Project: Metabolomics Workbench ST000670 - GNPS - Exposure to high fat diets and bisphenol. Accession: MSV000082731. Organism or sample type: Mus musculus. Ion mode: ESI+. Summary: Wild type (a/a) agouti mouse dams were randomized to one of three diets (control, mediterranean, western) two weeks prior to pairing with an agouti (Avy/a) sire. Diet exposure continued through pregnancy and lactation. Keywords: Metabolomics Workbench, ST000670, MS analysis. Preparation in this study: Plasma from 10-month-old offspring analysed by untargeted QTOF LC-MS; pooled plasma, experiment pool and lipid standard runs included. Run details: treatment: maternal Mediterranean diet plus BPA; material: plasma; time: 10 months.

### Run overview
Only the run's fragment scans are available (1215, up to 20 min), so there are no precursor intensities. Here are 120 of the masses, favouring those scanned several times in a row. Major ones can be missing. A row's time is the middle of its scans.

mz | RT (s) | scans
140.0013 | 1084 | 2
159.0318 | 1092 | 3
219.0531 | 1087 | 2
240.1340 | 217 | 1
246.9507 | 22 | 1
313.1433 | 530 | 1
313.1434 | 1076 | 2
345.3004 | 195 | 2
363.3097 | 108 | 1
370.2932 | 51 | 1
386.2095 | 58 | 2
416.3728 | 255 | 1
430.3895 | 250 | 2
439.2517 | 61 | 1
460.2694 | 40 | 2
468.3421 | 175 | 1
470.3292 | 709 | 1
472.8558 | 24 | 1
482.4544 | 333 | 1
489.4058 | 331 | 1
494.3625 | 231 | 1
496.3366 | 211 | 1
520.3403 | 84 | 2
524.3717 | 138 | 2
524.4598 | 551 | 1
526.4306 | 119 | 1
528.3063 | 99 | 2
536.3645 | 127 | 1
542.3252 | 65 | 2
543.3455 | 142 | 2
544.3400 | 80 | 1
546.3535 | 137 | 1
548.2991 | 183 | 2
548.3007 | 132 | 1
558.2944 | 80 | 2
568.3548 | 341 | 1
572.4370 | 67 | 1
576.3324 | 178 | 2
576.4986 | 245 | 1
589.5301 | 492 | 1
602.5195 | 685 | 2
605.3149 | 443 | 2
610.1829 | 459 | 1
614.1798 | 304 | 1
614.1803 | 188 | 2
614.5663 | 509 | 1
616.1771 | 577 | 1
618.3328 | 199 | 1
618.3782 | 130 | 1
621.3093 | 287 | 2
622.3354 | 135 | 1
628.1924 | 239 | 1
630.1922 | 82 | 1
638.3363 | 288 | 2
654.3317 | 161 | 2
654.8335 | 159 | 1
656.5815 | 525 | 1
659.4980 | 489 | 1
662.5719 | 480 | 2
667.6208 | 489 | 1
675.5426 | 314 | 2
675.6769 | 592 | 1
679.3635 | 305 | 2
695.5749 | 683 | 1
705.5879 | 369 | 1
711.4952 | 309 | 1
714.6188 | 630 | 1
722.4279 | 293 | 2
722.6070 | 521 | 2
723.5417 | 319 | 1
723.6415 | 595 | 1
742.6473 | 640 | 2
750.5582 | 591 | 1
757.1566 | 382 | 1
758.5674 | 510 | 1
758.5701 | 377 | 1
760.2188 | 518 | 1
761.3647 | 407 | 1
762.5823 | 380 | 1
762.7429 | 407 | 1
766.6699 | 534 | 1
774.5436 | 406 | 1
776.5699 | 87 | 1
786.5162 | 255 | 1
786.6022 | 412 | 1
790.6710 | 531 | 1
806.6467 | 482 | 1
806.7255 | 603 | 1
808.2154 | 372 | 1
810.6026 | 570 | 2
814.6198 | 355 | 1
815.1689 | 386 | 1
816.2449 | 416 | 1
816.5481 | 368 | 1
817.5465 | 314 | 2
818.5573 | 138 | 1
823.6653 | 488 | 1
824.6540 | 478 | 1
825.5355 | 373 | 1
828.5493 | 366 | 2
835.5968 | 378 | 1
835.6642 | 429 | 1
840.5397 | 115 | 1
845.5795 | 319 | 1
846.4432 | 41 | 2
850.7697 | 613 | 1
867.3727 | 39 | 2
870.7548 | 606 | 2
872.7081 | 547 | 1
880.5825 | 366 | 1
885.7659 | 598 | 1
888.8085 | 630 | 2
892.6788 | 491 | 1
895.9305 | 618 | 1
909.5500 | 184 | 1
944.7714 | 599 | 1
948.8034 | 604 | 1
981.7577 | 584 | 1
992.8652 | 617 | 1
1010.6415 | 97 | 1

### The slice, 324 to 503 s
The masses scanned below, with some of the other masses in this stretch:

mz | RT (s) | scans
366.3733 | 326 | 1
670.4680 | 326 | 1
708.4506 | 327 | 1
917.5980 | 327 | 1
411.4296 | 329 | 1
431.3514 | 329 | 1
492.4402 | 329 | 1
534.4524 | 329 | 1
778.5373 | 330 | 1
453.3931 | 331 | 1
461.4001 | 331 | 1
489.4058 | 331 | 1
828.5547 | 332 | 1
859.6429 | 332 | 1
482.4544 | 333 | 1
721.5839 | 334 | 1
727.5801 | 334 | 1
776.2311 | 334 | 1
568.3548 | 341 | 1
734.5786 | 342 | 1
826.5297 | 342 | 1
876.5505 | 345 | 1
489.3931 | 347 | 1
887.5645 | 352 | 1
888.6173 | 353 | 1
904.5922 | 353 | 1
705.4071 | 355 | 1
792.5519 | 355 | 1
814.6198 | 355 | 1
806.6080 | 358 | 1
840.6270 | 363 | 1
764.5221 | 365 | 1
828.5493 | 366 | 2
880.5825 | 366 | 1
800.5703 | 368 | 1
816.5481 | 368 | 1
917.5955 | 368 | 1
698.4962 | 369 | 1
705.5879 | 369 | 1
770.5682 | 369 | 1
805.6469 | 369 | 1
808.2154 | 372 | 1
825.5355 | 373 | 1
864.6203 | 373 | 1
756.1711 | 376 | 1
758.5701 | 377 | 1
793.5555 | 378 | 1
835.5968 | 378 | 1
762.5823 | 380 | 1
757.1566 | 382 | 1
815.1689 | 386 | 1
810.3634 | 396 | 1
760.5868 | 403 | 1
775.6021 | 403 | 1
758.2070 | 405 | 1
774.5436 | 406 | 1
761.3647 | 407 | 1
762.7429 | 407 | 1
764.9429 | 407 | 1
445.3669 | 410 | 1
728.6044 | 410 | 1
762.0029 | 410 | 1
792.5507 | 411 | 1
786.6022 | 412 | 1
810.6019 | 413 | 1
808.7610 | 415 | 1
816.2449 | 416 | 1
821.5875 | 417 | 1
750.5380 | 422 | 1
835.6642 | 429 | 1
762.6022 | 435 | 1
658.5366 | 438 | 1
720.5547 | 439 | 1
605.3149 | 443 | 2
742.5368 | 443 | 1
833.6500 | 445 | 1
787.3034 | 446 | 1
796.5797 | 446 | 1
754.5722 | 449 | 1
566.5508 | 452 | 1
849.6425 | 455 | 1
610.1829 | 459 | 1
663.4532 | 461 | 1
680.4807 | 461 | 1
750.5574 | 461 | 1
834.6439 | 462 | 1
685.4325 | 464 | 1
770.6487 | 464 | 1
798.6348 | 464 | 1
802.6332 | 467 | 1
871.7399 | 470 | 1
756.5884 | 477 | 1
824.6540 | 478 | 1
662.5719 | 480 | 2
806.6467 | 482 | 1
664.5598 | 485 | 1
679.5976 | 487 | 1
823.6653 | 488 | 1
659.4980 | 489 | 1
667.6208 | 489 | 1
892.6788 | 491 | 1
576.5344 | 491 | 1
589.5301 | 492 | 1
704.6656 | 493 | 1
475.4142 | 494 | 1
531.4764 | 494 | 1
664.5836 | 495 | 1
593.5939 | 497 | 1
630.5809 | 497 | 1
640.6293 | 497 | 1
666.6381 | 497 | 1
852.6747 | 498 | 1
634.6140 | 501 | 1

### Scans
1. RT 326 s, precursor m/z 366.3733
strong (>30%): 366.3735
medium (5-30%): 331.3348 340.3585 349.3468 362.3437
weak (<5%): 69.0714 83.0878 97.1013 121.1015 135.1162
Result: A weak lead: FA 24:1 amide, C24H47NO, [M+H]+. Confidence 0.59.
Assigned peaks: 366.3735 C24H48NO+ (precursor); 349.3468 C24H45O+ (loss of NH3); 340.3585 C22H46NO+ (loss of C2H2); 331.3348 C24H43+ (loss of H2O + NH3); 135.1162 C10H15+; 121.1015 C9H13+; 97.1013 C7H13+

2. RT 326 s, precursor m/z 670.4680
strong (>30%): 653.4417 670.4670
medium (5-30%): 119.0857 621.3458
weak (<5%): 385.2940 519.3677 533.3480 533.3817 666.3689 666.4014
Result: Likely formula C40H60O7 ([M+NH4]+, ion C40H64NO7+). Confidence 0.77.
Assigned peaks: 670.4670 C40H64NO7+ (precursor); 653.4417 C40H61O7+ (loss of NH3); 119.0857 C9H11+

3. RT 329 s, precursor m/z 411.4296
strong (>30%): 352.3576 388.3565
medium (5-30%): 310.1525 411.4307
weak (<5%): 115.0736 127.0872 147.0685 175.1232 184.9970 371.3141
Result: Best ion formula, uncertain: C26H55N2O+. This scan alone may not settle the call. Confidence 0.71.
Assigned peaks: 411.4307 C26H55N2O+ (precursor); 352.3576 C23H46NO+ (loss of C3H9N)
Candidates for C26H54N2O [M+H]+, with the chance of each: N-[2-(dimethylamino)ethyl]docosanamide, CCCCCCCCCCCCCCCCCCCCCC(=O)NCCN(C)C, p=18%; N-[3-(dimethylamino)propyl]henicosanamide, CCCCCCCCCCCCCCCCCCCCC(=O)NCCCN(C)C, p=4%; none of these, p=78%

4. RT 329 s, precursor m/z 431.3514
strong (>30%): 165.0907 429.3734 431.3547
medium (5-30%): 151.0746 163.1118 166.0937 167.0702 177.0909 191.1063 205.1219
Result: Best ion formula, uncertain: C28H47O3+. This scan alone may not settle the call.

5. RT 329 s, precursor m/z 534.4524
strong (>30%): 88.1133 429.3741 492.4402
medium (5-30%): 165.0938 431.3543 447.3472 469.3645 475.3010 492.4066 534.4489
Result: Best ion formula, uncertain: C33H60NO4+. Confidence 0.73.
Assigned peaks: 534.4489 C33H60NO4+ (precursor); 492.4402 C31H58NO3+ (loss of C2H2O); 492.4066 C30H54NO4+ (loss of C3H6); 447.3472 C28H47O4+ (loss of C5H13N); 431.3543 C28H47O3+; 429.3741 C29H49O2+; 88.1133 C5H14N+
Candidates for C33H56O4 [M+NH4]+, with the chance of each: CCCC(=O)OC1Cc2c(C)c(O)c(C)c(C)c2OC1(C)CCCC(C)CCCC(C)CCCC(C)C, p=9%; Cc1c(C)c2c(c(C)c1O)CC(OC(=O)C(C)C)C(C)(CCCC(C)CCCC(C)CCCC(C)C)O2, p=4%; none of these, p=87%

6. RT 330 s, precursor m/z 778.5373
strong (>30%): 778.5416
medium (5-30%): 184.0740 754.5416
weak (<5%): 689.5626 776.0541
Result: Likely formula C44H76NO8P ([M+H]+, ion C44H77NO8P+). Confidence 0.97. Class: Glycerophospholipids.
Assigned peaks: 778.5416 C44H77NO8P+ (precursor); 184.0740 C5H15NO4P+

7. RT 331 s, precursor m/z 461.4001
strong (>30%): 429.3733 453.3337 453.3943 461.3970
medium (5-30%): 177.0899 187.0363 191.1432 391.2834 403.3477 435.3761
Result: Ion formula C30H53O3+; adduct and structure open. This scan alone may not settle the call. Some main peaks are unassigned, so the spectrum may be mixed.

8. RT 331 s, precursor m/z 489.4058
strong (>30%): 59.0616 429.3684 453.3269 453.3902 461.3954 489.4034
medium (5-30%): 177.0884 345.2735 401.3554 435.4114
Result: By mass alone: 59.0616 C2H7N2+. Formula: undetermined. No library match.

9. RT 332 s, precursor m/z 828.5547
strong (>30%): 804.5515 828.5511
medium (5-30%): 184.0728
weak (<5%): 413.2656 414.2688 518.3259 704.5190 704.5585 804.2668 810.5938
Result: Best ion formula, uncertain: C48H79NO8P+.

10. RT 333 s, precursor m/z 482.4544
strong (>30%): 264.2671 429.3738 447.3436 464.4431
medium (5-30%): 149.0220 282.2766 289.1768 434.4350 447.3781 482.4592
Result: ceramide; Cer 18:1;O2/12:0; C30H59NO3; [M+H]+.
Assigned peaks: 482.4592 C30H60NO3+ (precursor); 434.4350 C29H56NO+ (loss of CH4O2); 264.2671 C18H34N+

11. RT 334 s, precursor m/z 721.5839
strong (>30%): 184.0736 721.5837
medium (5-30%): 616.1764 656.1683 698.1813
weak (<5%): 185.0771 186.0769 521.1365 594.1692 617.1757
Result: Likely formula C39H81N2O7P ([M+H]+, ion C39H82N2O7P+). This scan alone may not settle the call. Confidence 0.79.
Assigned peaks: 721.5837 C39H82N2O7P+ (precursor); 184.0736 C5H15NO4P+

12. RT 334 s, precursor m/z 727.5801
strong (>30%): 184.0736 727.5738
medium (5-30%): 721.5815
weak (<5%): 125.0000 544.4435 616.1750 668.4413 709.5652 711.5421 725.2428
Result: Likely formula C41H79N2O6P ([M+H]+, ion C41H80N2O6P+). Confidence 0.96. Class: Sphingolipids.
Assigned peaks: 727.5738 C41H80N2O6P+ (precursor); 184.0736 C5H15NO4P+

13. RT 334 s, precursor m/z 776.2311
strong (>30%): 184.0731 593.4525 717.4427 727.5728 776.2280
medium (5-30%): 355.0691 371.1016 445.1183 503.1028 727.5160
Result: Reads as siloxane background ion. This scan alone may not settle the call. Confidence 0.93.

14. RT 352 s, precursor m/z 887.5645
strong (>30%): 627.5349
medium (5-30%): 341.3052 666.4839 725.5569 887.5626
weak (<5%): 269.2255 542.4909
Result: Likely formula C47H83O13P ([M+H]+, ion C47H84O13P+). Confidence 0.99. Class: Glycerophospholipids.
Assigned peaks: 887.5626 C47H84O13P+ (precursor); 725.5569 C42H77O9+; 627.5349 C41H71O4+; 341.3052 C21H41O3+

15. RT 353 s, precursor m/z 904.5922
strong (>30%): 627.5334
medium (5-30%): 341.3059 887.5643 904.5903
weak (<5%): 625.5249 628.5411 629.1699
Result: Appears at about the same time as scan 14, and the two masses fit one molecule, C47H83O13P, as [M+H]+ there and [M+NH4]+ here. Lipid: PI 38:4 (C47H83O13P, [M+NH4]+).
Assigned peaks: 904.5903 C47H87NO13P+ (precursor); 887.5643 C47H84O13P+ (loss of NH3); 627.5334 C41H71O4+; 341.3059 C21H41O3+

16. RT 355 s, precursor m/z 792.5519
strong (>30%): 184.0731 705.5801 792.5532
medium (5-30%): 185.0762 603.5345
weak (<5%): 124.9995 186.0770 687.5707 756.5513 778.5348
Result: Ion formula C45H79NO8P+; adduct and structure open. Confidence 0.91. Class: Glycerophospholipids.
Assigned peaks: 792.5532 C45H79NO8P+ (precursor); 778.5348 C44H77NO8P+ (loss of CH2); 603.5345 C39H71O4+; 184.0731 C5H15NO4P+

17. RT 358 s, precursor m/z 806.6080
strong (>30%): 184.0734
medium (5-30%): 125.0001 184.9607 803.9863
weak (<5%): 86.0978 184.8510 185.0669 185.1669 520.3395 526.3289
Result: Ion formula C47H85NO7P+; adduct and structure open. Confidence 0.99. Class: Glycerophospholipids.
Assigned peaks: 184.0734 C5H15NO4P+; 125.0001 C2H6O4P+

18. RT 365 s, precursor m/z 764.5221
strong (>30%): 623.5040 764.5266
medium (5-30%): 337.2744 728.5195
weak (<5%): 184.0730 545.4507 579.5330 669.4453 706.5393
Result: Ion formula C43H75NO8P+; adduct and structure open. Confidence 0.99. Class: Glycerophospholipids.
Assigned peaks: 764.5266 C43H75NO8P+ (precursor); 623.5040 C41H67O4+; 337.2744 C21H37O3+; 184.0730 C5H15NO4P+

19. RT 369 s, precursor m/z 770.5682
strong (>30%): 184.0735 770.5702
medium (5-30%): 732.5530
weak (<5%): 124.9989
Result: Likely formula C43H80NO8P ([M+H]+, ion C43H81NO8P+). Confidence 0.91. Class: Glycerophospholipids.
Assigned peaks: 770.5702 C43H81NO8P+ (precursor); 732.5530 C40H79NO8P+ (loss of C3H2); 184.0735 C5H15NO4P+

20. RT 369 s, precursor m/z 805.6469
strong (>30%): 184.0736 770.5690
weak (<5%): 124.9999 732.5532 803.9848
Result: Likely the lipid PC 36:1 (C44H86NO8P, [M+NH4]+). Confidence 0.78.
Assigned peaks: 184.0736 C5H15NO4P+

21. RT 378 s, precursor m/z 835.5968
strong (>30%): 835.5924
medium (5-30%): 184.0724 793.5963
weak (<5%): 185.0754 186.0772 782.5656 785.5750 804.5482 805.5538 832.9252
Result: Best ion formula, uncertain: C47H84N2O8P+. Confidence 0.61.
Assigned peaks: 835.5924 C47H84N2O8P+ (precursor); 793.5963 C46H84NO7P+•; 782.5656 C44H81NO8P+ (loss of C3H3N); 184.0724 C5H15NO4P+

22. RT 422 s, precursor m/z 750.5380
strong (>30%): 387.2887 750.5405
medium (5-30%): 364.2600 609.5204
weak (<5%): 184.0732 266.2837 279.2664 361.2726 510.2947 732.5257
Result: Ion formula C43H77NO7P+; adduct and structure open. Confidence 1.00. Class: Glycerophospholipids.
Assigned peaks: 750.5405 C43H77NO7P+ (precursor); 510.2947 C27H45NO6P+; 387.2887 C25H39O3+; 364.2600 C18H39NO4P+; 184.0732 C5H15NO4P+

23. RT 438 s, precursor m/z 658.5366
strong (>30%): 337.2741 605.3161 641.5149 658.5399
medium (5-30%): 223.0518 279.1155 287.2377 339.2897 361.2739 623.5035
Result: Best ion formula, uncertain: C41H72NO5+.
Assigned peaks: 658.5399 C41H72NO5+ (precursor); 641.5149 C41H69O5+ (loss of NH3); 623.5035 C41H67O4+ (loss of H2O + NH3); 361.2739 C23H37O3+; 339.2897 C21H39O3+; 337.2741 C21H37O3+; 287.2377 C20H31O+

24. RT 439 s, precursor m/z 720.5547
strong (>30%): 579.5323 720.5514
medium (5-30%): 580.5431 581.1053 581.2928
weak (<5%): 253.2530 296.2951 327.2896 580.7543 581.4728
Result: Level 3: PE 34:0 | C39H78NO8P | [M+H]+.
Assigned peaks: 720.5514 C39H79NO8P+ (precursor); 579.5323 C37H71O4+; 296.2951 C19H38NO+; 253.2530 C17H33O+

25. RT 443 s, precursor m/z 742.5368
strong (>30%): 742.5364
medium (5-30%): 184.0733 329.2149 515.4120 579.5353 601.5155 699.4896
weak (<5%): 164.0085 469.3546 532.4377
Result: Elutes with scan 24, and together they fit one molecule, C39H78NO8P, as [M+H]+ there and [M+Na]+ here. The ion is then C39H78NNaO8P+.
Assigned peaks: 742.5364 C39H78NNaO8P+ (precursor); 699.4896 C37H73NaO8P+ (loss of C2H5N); 601.5155 C37H70NaO4+; 164.0085 C2H8NNaO4P+

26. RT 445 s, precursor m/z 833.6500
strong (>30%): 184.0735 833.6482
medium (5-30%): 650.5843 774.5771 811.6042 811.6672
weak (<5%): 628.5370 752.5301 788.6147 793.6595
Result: Ion formula C47H91N2NaO6P+; adduct and structure open. Confidence 0.95. Class: Sphingolipids.
Assigned peaks: 833.6482 C47H91N2NaO6P+ (precursor); 774.5771 C44H82NNaO6P+ (loss of C3H9N); 628.5370 C35H76NNaO4P+

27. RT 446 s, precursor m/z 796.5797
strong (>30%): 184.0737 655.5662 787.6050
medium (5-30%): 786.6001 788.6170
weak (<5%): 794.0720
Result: Best ion formula, uncertain: C43H84NNaO8P+. Confidence 0.51.
Assigned peaks: 655.5662 C41H76NaO4+

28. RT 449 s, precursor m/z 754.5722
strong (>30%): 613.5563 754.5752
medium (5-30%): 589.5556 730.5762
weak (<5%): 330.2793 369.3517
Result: Ion formula C43H81NO7P+; adduct and structure open. Confidence 0.96. Class: Glycerophospholipids.
Assigned peaks: 754.5752 C43H81NO7P+ (precursor); 613.5563 C41H73O3+; 589.5556 C39H73O3+

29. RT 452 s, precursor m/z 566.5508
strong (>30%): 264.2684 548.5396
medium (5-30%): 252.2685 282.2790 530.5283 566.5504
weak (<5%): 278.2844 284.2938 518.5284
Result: Level 3: Cer 18:1;O2/18:0 | C36H71NO3 | [M+H]+. Double-bond positions are not determined.
Assigned peaks: 566.5504 C36H72NO3+ (precursor); 548.5396 C36H70NO2+ (loss of H2O); 530.5283 C36H68NO+ (loss of 2 H2O); 282.2790 C18H36NO+; 264.2684 C18H34N+; 252.2685 C17H34N+

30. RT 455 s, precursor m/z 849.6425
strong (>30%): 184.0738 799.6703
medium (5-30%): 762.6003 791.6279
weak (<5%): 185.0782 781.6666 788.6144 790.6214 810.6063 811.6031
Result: Best ion formula, uncertain: C46H91NO10P+. What was isolated is the M+1 isotope of that ion.

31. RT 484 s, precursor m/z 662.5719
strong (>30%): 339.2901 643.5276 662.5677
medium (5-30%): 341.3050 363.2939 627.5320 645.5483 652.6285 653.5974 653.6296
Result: Fragments are those of a diacylglycerol. Mass fits DG 38:4, C41H72O5, as [M+NH4]+. Only the total of carbons and double bonds is known.
Assigned peaks: 662.5677 C41H76NO5+ (precursor); 645.5483 C41H73O5+ (loss of NH3); 627.5320 C41H71O4+ (loss of H2O + NH3); 363.2939 C26H37N+•; 341.3050 C21H41O3+; 339.2901 C21H39O3+

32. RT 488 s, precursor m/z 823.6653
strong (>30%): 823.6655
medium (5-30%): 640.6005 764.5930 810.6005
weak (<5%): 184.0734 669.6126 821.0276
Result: Likely formula C46H93N2O6P ([M+Na]+, ion C46H93N2NaO6P+). Confidence 0.96. Class: Sphingolipids.
Assigned peaks: 823.6655 C46H93N2NaO6P+ (precursor); 764.5930 C43H84NNaO6P+ (loss of C3H9N)

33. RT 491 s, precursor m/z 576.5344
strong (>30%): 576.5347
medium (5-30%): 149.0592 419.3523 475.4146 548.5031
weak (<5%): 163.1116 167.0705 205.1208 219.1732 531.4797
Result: Best ion formula, uncertain: C37H70NO3+. Confidence 0.80.
Assigned peaks: 576.5347 C37H70NO3+ (precursor); 548.5031 C35H66NO3+ (loss of C2H4); 531.4797 C35H63O3+ (loss of C2H7N); 475.4146 C31H55O3+; 419.3523 C27H47O3+; 219.1732 C15H23O+; 167.0705 C9H11O3+; 163.1116 C11H15O+; 149.0592 C9H9O2+

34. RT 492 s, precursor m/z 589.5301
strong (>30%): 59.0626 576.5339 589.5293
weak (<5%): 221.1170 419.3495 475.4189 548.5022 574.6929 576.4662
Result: Ion formula C37H69N2O3+; adduct and structure open. This ion alone may not settle the call. Some main peaks are unassigned, so the spectrum may be mixed.

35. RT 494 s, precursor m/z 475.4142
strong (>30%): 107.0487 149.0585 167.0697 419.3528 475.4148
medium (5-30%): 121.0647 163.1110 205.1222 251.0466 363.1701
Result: Ion formula C31H55O3+; adduct and structure open. Confidence 1.00. Class: Fatty Acyls.
Assigned peaks: 475.4148 C31H55O3+ (precursor); 419.3528 C27H47O3+ (loss of C4H8); 205.1222 C13H17O2+; 167.0697 C9H11O3+; 163.1110 C11H15O+; 121.0647 C8H9O+; 107.0487 C7H7O+

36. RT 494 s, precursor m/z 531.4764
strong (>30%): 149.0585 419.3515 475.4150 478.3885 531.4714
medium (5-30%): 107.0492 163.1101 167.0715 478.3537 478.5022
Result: Best ion formula, uncertain: C35H63O3+. This scan alone may not settle the call.

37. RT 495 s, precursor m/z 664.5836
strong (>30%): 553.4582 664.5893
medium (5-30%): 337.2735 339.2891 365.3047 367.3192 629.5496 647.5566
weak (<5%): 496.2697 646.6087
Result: Ion formula C41H78NO5+; adduct and structure open. Some main peaks are unassigned, so the spectrum may be mixed.

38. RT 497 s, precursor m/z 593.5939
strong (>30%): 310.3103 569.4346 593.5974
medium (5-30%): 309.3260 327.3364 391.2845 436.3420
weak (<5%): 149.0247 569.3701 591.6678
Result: Best ion formula, uncertain: C38H77N2O2+. This spectrum alone may not be enough to confirm it. Confidence 0.56.
Assigned peaks: 593.5974 C38H77N2O2+ (precursor); 327.3364 C20H43N2O+; 310.3103 C20H40NO+; 309.3260 C20H41N2+
Candidates for C38H76N2O2 [M+H]+, with the chance of each: CCCCCCCCCCCCCCCCCC(=O)NCCNC(=O)CCCCCCCCCCCCCCCCC, p=35%; none of these, p=65%

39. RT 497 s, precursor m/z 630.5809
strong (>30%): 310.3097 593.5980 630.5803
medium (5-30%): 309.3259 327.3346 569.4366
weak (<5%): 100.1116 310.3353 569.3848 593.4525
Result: Ion formula C39H77NNaO3+; adduct and structure open. This scan alone may not settle the call.

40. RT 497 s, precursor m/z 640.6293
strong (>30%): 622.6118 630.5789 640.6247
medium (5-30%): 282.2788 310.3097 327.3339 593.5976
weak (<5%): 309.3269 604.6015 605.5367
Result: Ion formula C40H82NO4+; adduct and structure open. This scan alone may not settle the call.

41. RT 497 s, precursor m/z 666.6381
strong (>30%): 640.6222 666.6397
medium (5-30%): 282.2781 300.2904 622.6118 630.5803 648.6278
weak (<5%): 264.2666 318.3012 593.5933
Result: Likely formula C42H83NO4 ([M+H]+, ion C42H84NO4+). Confidence 0.94. Class: Sphingolipids.
Assigned peaks: 666.6397 C42H84NO4+ (precursor); 648.6278 C42H82NO3+ (loss of H2O); 640.6222 C40H82NO4+ (loss of C2H2); 622.6118 C40H80NO3+ (loss of C2H4O); 318.3012 C18H40NO3+; 300.2904 C18H38NO2+; 282.2781 C18H36NO+

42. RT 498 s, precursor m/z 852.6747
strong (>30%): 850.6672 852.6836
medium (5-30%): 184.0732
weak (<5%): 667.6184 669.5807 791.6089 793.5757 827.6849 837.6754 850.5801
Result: Likely the lipid PC O-42:5 (C50H92NO7P, [M+H]+). What was isolated is the M+2 isotope of that ion. Confidence 0.75.

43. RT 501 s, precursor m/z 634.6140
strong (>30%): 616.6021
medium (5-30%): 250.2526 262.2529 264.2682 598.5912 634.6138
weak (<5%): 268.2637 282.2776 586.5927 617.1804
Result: Likely formula C41H79NO3 ([M+H]+, ion C41H80NO3+). Confidence 0.97.
Assigned peaks: 634.6138 C41H80NO3+ (precursor); 616.6021 C41H78NO2+ (loss of H2O); 598.5912 C41H76NO+ (loss of 2 H2O); 264.2682 C18H34N+; 262.2529 C18H32N+; 250.2526 C17H32N+

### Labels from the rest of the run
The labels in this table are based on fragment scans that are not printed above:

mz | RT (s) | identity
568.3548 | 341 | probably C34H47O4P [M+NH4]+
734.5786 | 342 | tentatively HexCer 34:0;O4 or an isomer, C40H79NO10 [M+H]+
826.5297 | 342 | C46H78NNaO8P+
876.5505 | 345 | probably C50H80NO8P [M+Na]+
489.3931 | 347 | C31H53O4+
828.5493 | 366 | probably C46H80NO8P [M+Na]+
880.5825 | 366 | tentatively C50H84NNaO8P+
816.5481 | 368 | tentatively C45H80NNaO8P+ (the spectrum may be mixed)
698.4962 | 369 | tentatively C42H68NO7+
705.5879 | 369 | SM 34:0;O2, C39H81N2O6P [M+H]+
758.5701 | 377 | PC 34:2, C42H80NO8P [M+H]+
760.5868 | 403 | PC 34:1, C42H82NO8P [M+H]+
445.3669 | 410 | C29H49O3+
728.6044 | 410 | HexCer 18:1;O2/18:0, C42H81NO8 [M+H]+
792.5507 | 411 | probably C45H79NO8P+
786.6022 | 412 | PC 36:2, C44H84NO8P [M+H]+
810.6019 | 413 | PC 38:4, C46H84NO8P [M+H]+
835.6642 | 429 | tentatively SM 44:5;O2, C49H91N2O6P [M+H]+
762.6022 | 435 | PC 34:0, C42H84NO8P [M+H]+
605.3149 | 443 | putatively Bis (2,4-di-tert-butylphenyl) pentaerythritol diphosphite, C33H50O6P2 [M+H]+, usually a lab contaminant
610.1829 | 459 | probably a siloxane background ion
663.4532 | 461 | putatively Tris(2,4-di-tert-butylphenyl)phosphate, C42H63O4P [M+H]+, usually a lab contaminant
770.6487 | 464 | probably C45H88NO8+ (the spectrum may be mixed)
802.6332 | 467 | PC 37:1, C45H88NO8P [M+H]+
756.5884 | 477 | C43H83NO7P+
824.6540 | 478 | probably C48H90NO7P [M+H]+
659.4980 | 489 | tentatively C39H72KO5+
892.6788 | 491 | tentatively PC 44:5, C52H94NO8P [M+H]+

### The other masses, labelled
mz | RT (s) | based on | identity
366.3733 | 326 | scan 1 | tentatively FA 24:1 amide, C24H47NO [M+H]+, usually a lab contaminant
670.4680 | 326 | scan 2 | probably C40H60O7 [M+NH4]+
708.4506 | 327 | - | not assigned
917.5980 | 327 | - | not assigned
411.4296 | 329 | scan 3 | tentatively C26H55N2O+
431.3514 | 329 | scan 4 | tentatively C28H47O3+
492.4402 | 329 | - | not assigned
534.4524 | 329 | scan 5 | tentatively C33H60NO4+
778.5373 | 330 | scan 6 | probably C44H76NO8P [M+H]+
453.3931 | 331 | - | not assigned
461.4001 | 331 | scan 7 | probably C30H53O3+ (the spectrum may be mixed)
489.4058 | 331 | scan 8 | not assigned
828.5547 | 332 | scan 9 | tentatively C48H79NO8P+
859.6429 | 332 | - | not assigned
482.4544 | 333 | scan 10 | Cer 18:1;O2/12:0, C30H59NO3 [M+H]+
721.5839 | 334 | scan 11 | probably C39H81N2O7P [M+H]+
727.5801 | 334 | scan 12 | probably C41H79N2O6P [M+H]+
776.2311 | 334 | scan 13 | probably a siloxane background ion
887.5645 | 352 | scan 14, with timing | probably [M+H]+ of the molecule that gives 904.5922 (PI 38:4)
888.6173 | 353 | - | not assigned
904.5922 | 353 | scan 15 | PI 38:4, C47H83O13P [M+NH4]+
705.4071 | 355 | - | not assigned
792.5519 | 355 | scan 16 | C45H79NO8P+
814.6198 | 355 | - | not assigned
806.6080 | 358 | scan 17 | C47H85NO7P+
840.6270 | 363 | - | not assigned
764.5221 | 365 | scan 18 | C43H75NO8P+
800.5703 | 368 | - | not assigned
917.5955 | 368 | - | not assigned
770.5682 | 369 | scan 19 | probably C43H80NO8P [M+H]+
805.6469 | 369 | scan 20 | likely PC 36:1, C44H86NO8P [M+NH4]+
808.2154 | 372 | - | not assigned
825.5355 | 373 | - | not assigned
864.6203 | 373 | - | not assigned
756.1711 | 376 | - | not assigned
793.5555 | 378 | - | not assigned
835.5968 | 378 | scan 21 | tentatively C47H84N2O8P+
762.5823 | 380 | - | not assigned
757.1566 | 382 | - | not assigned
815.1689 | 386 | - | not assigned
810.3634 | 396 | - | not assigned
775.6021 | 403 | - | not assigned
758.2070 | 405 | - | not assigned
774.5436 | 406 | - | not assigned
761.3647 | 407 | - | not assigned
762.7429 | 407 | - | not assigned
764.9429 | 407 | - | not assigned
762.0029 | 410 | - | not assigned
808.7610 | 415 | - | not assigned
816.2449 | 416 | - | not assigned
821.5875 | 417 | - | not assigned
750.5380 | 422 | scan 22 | C43H77NO7P+
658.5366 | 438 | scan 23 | tentatively C41H72NO5+
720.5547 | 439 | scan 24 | PE 34:0, C39H78NO8P [M+H]+
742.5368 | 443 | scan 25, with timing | probably [M+Na]+ of the molecule that gives 720.5547 (PE 34:0)
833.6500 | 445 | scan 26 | C47H91N2NaO6P+
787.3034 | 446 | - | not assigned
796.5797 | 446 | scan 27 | tentatively C43H84NNaO8P+
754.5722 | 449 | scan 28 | C43H81NO7P+
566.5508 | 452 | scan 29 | Cer 18:1;O2/18:0, C36H71NO3 [M+H]+
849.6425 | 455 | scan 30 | perhaps an isotope peak of C46H91NO10P+
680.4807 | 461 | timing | probably [M+NH4]+ of the molecule that gives 663.4532 (putatively Tris(2,4-di-tert-butylphenyl)phosphate), usually a lab contaminant
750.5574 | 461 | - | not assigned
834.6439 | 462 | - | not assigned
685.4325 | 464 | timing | probably [M+Na]+ of the molecule that gives 663.4532 (putatively Tris(2,4-di-tert-butylphenyl)phosphate), usually a lab contaminant
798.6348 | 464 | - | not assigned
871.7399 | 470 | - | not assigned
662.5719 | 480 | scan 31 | DG 38:4, C41H72O5 [M+NH4]+
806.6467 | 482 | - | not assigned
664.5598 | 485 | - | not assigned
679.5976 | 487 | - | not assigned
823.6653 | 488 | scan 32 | probably C46H93N2O6P [M+Na]+
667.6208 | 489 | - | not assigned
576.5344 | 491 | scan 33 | tentatively C37H70NO3+
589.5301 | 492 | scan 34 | probably C37H69N2O3+ (the spectrum may be mixed)
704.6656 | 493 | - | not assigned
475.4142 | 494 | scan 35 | C31H55O3+
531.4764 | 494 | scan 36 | tentatively C35H63O3+
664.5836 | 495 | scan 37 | probably C41H78NO5+ (the spectrum may be mixed)
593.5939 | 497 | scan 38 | tentatively C38H77N2O2+
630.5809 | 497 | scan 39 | probably C39H77NNaO3+
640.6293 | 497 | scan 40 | probably C40H82NO4+
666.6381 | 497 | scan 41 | probably C42H83NO4 [M+H]+
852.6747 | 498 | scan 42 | perhaps an isotope peak of C50H93NO7P+
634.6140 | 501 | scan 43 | probably C41H79NO3 [M+H]+

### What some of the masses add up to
- At 353 s, 2 masses probably come from one molecule, PI 38:4 (C47H83O13P): 904.5922 [M+NH4]+ and 887.5645 [M+H]+.
- At 439 s, 2 masses probably come from one molecule, PE 34:0 (C39H78NO8P): 720.5547 [M+H]+ and 742.5368 [M+Na]+.
- At 461 s, 3 masses probably come from one molecule, putatively Tris(2,4-di-tert-butylphenyl)phosphate (C42H63O4P), usually a lab contaminant: 663.4532 [M+H]+, 685.4325 [M+Na]+ and 680.4807 [M+NH4]+.